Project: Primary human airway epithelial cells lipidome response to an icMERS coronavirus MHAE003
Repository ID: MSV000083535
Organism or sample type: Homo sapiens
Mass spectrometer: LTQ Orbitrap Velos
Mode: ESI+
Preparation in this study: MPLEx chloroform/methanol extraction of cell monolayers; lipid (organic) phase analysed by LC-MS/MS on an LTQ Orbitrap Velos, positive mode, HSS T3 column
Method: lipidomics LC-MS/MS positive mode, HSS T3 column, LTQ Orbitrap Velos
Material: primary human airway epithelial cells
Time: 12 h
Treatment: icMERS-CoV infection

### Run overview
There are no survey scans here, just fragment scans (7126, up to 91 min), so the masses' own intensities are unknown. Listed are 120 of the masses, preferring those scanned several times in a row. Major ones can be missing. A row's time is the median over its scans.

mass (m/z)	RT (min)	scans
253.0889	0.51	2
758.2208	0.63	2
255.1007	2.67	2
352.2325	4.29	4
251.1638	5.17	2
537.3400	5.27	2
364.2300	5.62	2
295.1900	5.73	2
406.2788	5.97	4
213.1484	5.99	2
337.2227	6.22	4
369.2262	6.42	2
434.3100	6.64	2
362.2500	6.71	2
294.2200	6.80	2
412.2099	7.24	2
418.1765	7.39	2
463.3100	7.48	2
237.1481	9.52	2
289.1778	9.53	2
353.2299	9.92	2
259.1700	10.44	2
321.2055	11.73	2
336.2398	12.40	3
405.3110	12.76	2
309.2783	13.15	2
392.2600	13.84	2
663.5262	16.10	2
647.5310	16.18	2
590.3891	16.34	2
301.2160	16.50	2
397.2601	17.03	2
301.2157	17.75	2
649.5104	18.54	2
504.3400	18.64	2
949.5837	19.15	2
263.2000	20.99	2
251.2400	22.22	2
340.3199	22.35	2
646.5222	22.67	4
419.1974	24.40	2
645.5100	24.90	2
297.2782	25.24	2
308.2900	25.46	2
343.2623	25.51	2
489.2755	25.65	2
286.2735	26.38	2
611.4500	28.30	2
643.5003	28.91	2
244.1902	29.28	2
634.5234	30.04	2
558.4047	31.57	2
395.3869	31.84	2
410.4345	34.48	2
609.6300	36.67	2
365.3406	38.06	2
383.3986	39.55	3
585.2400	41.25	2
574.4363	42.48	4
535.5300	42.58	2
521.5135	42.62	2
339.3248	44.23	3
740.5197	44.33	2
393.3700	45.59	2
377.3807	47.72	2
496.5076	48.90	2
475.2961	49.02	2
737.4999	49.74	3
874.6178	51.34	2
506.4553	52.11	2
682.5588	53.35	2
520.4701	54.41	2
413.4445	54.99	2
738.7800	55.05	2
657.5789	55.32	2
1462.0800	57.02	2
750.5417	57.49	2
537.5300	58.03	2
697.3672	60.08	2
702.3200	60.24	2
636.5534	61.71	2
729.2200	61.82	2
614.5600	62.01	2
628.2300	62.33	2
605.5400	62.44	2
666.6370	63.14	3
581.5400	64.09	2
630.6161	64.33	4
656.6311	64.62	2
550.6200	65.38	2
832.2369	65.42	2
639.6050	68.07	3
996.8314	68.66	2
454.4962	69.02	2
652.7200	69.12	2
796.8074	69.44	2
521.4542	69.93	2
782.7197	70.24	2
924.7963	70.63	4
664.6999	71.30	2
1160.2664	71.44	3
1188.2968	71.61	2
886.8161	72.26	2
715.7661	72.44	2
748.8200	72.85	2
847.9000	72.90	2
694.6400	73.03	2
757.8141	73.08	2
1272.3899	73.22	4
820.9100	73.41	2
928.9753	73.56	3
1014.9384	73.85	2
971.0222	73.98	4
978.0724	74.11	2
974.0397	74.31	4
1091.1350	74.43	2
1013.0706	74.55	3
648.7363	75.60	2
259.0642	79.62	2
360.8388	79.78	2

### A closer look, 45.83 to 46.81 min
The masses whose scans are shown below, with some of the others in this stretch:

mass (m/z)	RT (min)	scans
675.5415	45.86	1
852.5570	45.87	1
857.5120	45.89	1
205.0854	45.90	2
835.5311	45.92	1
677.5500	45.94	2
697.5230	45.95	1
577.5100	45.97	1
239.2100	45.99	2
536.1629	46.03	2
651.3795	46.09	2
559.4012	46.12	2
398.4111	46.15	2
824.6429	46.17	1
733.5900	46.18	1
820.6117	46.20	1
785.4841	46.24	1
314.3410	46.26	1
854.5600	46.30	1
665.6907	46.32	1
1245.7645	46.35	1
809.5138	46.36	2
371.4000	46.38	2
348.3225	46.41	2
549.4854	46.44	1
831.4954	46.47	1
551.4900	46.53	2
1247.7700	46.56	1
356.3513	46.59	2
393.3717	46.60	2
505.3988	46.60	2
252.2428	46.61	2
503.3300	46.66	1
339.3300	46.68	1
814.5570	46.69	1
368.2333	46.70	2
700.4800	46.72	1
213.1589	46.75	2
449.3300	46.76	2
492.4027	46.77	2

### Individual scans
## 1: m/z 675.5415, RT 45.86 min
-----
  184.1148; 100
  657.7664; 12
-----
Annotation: Best ion formula, uncertain: C37H76N2O6P+. This scan alone may not settle the call. Some main peaks are unassigned, so the spectrum may be mixed.

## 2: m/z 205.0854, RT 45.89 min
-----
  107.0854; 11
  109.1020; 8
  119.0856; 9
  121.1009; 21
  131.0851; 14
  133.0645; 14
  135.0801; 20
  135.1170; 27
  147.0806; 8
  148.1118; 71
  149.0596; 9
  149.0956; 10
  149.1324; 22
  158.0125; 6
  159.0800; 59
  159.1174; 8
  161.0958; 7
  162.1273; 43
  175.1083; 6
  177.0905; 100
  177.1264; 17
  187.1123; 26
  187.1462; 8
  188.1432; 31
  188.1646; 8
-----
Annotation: Best ion formula, uncertain: C12H13O3+.
Assigned peaks: 177.0905: C11H13O2+ loss of CO | 161.0958: C11H13O+ loss of CO2 | 159.0800: C11H11O+ loss of CH2O2 | 149.0956: C10H13O+ loss of C2O2 | 149.0596: C9H9O2+ loss of C3H4O | 147.0806: C10H11O+ loss of C2H2O2 | 135.0801: C9H11O+ loss of C3H2O2 | 133.0645: C9H9O+ loss of C3H4O2 | 131.0851: C10H11+ loss of C2H2O3 | 121.1009: C9H13+ loss of C3O3 | 119.0856: C9H11+ loss of C3H2O3 | 107.0854: C8H11+ loss of C4H2O3

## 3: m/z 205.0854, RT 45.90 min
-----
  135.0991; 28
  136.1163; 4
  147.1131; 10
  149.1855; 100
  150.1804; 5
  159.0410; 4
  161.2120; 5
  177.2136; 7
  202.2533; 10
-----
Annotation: Best ion formula, uncertain: C12H13O3+. This scan alone may not settle the call. Some main peaks are unassigned, so the spectrum may be mixed.

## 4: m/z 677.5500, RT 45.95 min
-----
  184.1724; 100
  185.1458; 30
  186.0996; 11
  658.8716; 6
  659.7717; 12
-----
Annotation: Best ion formula, uncertain: C45H73O4+. This scan alone may not settle the call. Some main peaks are unassigned, so the spectrum may be mixed.

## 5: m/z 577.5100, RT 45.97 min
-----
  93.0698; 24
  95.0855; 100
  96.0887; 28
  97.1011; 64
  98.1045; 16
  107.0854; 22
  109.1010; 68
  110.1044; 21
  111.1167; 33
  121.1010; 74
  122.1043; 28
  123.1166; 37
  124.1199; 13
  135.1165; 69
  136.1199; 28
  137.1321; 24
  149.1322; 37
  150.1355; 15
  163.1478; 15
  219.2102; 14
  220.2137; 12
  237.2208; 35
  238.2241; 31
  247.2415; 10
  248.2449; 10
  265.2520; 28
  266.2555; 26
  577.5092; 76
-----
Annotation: By mass alone: 163.1478 C12H19+, 149.1322 C11H17+, 137.1321 C10H17+, 135.1165 C10H15+, 123.1166 C9H15+, 121.1010 C9H13+, 111.1167 C8H15+, 109.1010 C8H13+, 107.0854 C8H11+, 97.1011 C7H13+, 95.0855 C7H11+, 93.0698 C7H9+. No formula scored well. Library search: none.

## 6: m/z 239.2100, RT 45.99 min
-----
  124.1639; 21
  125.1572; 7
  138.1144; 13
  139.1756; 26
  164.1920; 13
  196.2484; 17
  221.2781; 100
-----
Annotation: The ion is C14H27N2O+. This scan alone may not settle the call. Some main peaks are unassigned, so the spectrum may be mixed.

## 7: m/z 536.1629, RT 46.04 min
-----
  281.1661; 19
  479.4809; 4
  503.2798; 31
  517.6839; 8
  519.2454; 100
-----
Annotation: Reads as siloxane background ion. This scan alone may not settle the call.

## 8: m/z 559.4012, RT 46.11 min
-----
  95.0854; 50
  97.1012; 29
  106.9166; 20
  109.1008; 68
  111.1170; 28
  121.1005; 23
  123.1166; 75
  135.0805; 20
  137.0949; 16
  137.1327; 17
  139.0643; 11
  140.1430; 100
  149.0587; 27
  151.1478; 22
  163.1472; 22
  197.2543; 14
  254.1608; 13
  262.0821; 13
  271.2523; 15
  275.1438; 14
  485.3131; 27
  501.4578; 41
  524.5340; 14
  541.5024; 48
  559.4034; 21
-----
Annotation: By mass alone: 163.1472 C12H19+, 151.1478 C11H19+, 140.1430 C9H18N+, 137.1327 C10H17+, 123.1166 C9H15+, 121.1005 C9H13+, 111.1170 C8H15+, 109.1008 C8H13+, 97.1012 C7H13+, 95.0854 C7H11+. No formula scored well. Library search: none.

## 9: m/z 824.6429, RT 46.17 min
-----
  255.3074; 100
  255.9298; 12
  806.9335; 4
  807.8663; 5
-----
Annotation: Best ion formula, uncertain: C44H90NO12+. This scan alone may not settle the call. Some main peaks are unassigned, so the spectrum may be mixed.

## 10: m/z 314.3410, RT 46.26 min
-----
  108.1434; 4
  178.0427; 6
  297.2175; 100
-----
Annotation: Best ion formula, uncertain: C20H44NO+. Some main peaks are unassigned, so the spectrum may be mixed.

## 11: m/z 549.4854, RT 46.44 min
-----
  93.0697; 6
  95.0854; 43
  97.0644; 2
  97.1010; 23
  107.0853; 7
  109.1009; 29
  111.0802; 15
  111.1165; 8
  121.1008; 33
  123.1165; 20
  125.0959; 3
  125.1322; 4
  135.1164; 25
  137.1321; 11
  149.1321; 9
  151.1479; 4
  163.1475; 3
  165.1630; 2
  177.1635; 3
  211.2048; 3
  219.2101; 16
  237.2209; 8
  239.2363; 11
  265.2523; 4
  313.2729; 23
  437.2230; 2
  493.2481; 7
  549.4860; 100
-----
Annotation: Likely formula C35H66O5 ([M+H-H2O]+, ion C35H65O4+).
Assigned peaks: 549.4860: C35H65O4+ (precursor) | 313.2729: C19H37O3+ | 265.2523: C18H33O+ | 239.2363: C16H31O+ | 237.2209: C16H29O+ | 219.2101: C16H27+ | 211.2048: C14H27O+ | 177.1635: C13H21+ | 163.1475: C12H19+ | 151.1479: C11H19+ | 149.1321: C11H17+ | 137.1321: C10H17+ | 135.1164: C10H15+ | 125.1322: C9H17+ | 125.0959: C8H13O+ | 123.1165: C9H15+ | 121.1008: C9H13+ | 111.1165: C8H15+ | 111.0802: C7H11O+ | 109.1009: C8H13+ | 107.0853: C8H11+ | 97.1010: C7H13+ | 95.0854: C7H11+ | 93.0697: C7H9+

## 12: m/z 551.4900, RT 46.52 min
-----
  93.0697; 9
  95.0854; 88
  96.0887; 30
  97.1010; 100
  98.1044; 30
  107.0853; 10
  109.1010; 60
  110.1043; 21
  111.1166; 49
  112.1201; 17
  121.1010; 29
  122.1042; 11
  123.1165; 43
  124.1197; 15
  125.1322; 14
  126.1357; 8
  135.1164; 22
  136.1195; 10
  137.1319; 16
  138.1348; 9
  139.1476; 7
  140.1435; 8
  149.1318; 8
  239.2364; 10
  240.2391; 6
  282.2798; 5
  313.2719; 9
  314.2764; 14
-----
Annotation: By mass alone: 149.1318 C11H17+, 140.1435 C9H18N+, 139.1476 C10H19+, 137.1319 C10H17+, 135.1164 C10H15+, 125.1322 C9H17+, 123.1165 C9H15+, 121.1010 C9H13+, 111.1166 C8H15+, 109.1010 C8H13+, 107.0853 C8H11+, 97.1010 C7H13+, 95.0854 C7H11+, 93.0697 C7H9+. No formula scored well. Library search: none.

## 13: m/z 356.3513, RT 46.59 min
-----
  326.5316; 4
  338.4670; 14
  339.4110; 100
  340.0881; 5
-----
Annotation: Best ion formula, uncertain: C22H46NO2+. This scan alone may not settle the call. Some main peaks are unassigned, so the spectrum may be mixed.

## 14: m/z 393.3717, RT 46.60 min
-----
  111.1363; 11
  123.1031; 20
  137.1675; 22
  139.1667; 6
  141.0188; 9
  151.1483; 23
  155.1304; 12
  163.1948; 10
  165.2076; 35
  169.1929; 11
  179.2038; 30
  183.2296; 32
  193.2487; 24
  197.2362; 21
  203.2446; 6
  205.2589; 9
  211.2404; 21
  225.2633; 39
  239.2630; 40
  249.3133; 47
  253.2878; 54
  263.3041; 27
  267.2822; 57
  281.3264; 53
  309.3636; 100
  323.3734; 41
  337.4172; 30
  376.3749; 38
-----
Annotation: Best ion formula, uncertain: C26H49O2+. This scan alone may not settle the call. Some main peaks are unassigned, so the spectrum may be mixed.

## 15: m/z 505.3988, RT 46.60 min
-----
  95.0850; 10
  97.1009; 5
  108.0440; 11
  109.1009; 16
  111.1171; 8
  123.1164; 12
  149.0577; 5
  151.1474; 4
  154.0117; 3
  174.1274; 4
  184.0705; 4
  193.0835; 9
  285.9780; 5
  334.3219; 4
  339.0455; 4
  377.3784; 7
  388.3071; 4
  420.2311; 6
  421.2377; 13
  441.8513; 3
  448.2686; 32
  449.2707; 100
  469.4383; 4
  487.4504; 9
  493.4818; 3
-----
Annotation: By mass alone: 123.1164 C9H15+, 111.1171 C8H15+, 109.1009 C8H13+, 95.0850 C7H11+. No formula scored well. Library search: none.

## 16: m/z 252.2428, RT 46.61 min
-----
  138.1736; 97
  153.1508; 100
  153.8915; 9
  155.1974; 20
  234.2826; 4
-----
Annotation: The ion is C15H30N3+. This scan alone may not settle the call. Some main peaks are unassigned, so the spectrum may be mixed.

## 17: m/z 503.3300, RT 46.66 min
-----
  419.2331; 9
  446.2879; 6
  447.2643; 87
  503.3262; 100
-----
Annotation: Formula candidates: C37H43O+, score 0.11. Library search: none.

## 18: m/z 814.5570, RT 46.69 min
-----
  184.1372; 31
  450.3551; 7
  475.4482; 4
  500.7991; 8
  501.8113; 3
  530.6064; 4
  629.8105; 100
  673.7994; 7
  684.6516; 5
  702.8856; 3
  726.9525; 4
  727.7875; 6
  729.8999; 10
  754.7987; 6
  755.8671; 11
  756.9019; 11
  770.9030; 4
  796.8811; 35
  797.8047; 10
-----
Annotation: Best ion formula, uncertain: C44H81NO10P+. Another ion of the same compound would help confirm this. Some main peaks are unassigned, so the spectrum may be mixed.

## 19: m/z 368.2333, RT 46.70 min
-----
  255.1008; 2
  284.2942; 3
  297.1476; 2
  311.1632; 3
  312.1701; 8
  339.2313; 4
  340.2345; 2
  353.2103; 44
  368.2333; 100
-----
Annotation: Precursor loses C4H8 to 312.1701. Formula candidates: C22H30N3O2+, score 0.17. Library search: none.

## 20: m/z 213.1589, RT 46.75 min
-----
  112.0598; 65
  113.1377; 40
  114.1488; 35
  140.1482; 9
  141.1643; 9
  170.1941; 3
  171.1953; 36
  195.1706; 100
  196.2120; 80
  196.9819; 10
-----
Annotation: The ion is C11H21N2O2+. This scan alone may not settle the call. Some main peaks are unassigned, so the spectrum may be mixed.

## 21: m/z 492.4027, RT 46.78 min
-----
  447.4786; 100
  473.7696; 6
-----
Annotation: Best ion formula, uncertain: C30H54NO4+. This scan alone may not settle the call. Some main peaks are unassigned, so the spectrum may be mixed.

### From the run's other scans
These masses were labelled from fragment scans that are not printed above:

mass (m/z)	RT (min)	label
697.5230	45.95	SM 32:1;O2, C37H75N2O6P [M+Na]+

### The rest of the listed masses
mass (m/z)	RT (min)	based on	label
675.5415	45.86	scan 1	tentatively C37H76N2O6P+ (the spectrum may be mixed)
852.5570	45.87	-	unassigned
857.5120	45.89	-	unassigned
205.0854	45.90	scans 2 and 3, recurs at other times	tentatively C12H13O3+ (perhaps background, or a peak's tail)
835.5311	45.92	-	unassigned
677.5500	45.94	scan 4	tentatively C45H73O4+ (the spectrum may be mixed)
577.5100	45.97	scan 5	unassigned
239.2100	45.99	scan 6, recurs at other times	probably C14H27N2O+ (the spectrum may be mixed) (perhaps background, or a peak's tail)
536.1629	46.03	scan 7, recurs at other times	probably a siloxane background ion (perhaps background, or a peak's tail)
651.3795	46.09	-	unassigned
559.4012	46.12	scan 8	unassigned
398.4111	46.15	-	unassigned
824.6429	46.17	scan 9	tentatively C44H90NO12+ (the spectrum may be mixed)
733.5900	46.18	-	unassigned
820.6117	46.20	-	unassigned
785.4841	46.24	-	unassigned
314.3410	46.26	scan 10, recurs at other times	tentatively C20H44NO+ (the spectrum may be mixed) (perhaps background, or a peak's tail)
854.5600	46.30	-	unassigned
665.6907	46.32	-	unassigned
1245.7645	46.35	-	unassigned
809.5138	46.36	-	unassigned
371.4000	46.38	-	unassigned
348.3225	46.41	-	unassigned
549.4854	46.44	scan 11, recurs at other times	probably C35H66O5 [M+H-H2O]+ (perhaps background, or a peak's tail)
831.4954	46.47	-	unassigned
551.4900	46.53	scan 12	unassigned
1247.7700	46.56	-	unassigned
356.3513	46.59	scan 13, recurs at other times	tentatively C22H46NO2+ (the spectrum may be mixed) (perhaps background, or a peak's tail)
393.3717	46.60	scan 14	tentatively C26H49O2+ (the spectrum may be mixed)
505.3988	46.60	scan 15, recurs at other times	unassigned (perhaps background, or a peak's tail)
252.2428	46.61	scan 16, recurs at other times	probably C15H30N3+ (the spectrum may be mixed) (perhaps background, or a peak's tail)
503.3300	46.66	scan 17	unassigned
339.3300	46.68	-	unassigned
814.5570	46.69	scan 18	tentatively C44H81NO10P+ (the spectrum may be mixed)
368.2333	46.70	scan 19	unassigned
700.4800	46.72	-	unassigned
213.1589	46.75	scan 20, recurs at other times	probably C11H21N2O2+ (the spectrum may be mixed) (perhaps background, or a peak's tail)
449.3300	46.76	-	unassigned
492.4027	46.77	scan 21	tentatively C30H54NO4+ (the spectrum may be mixed)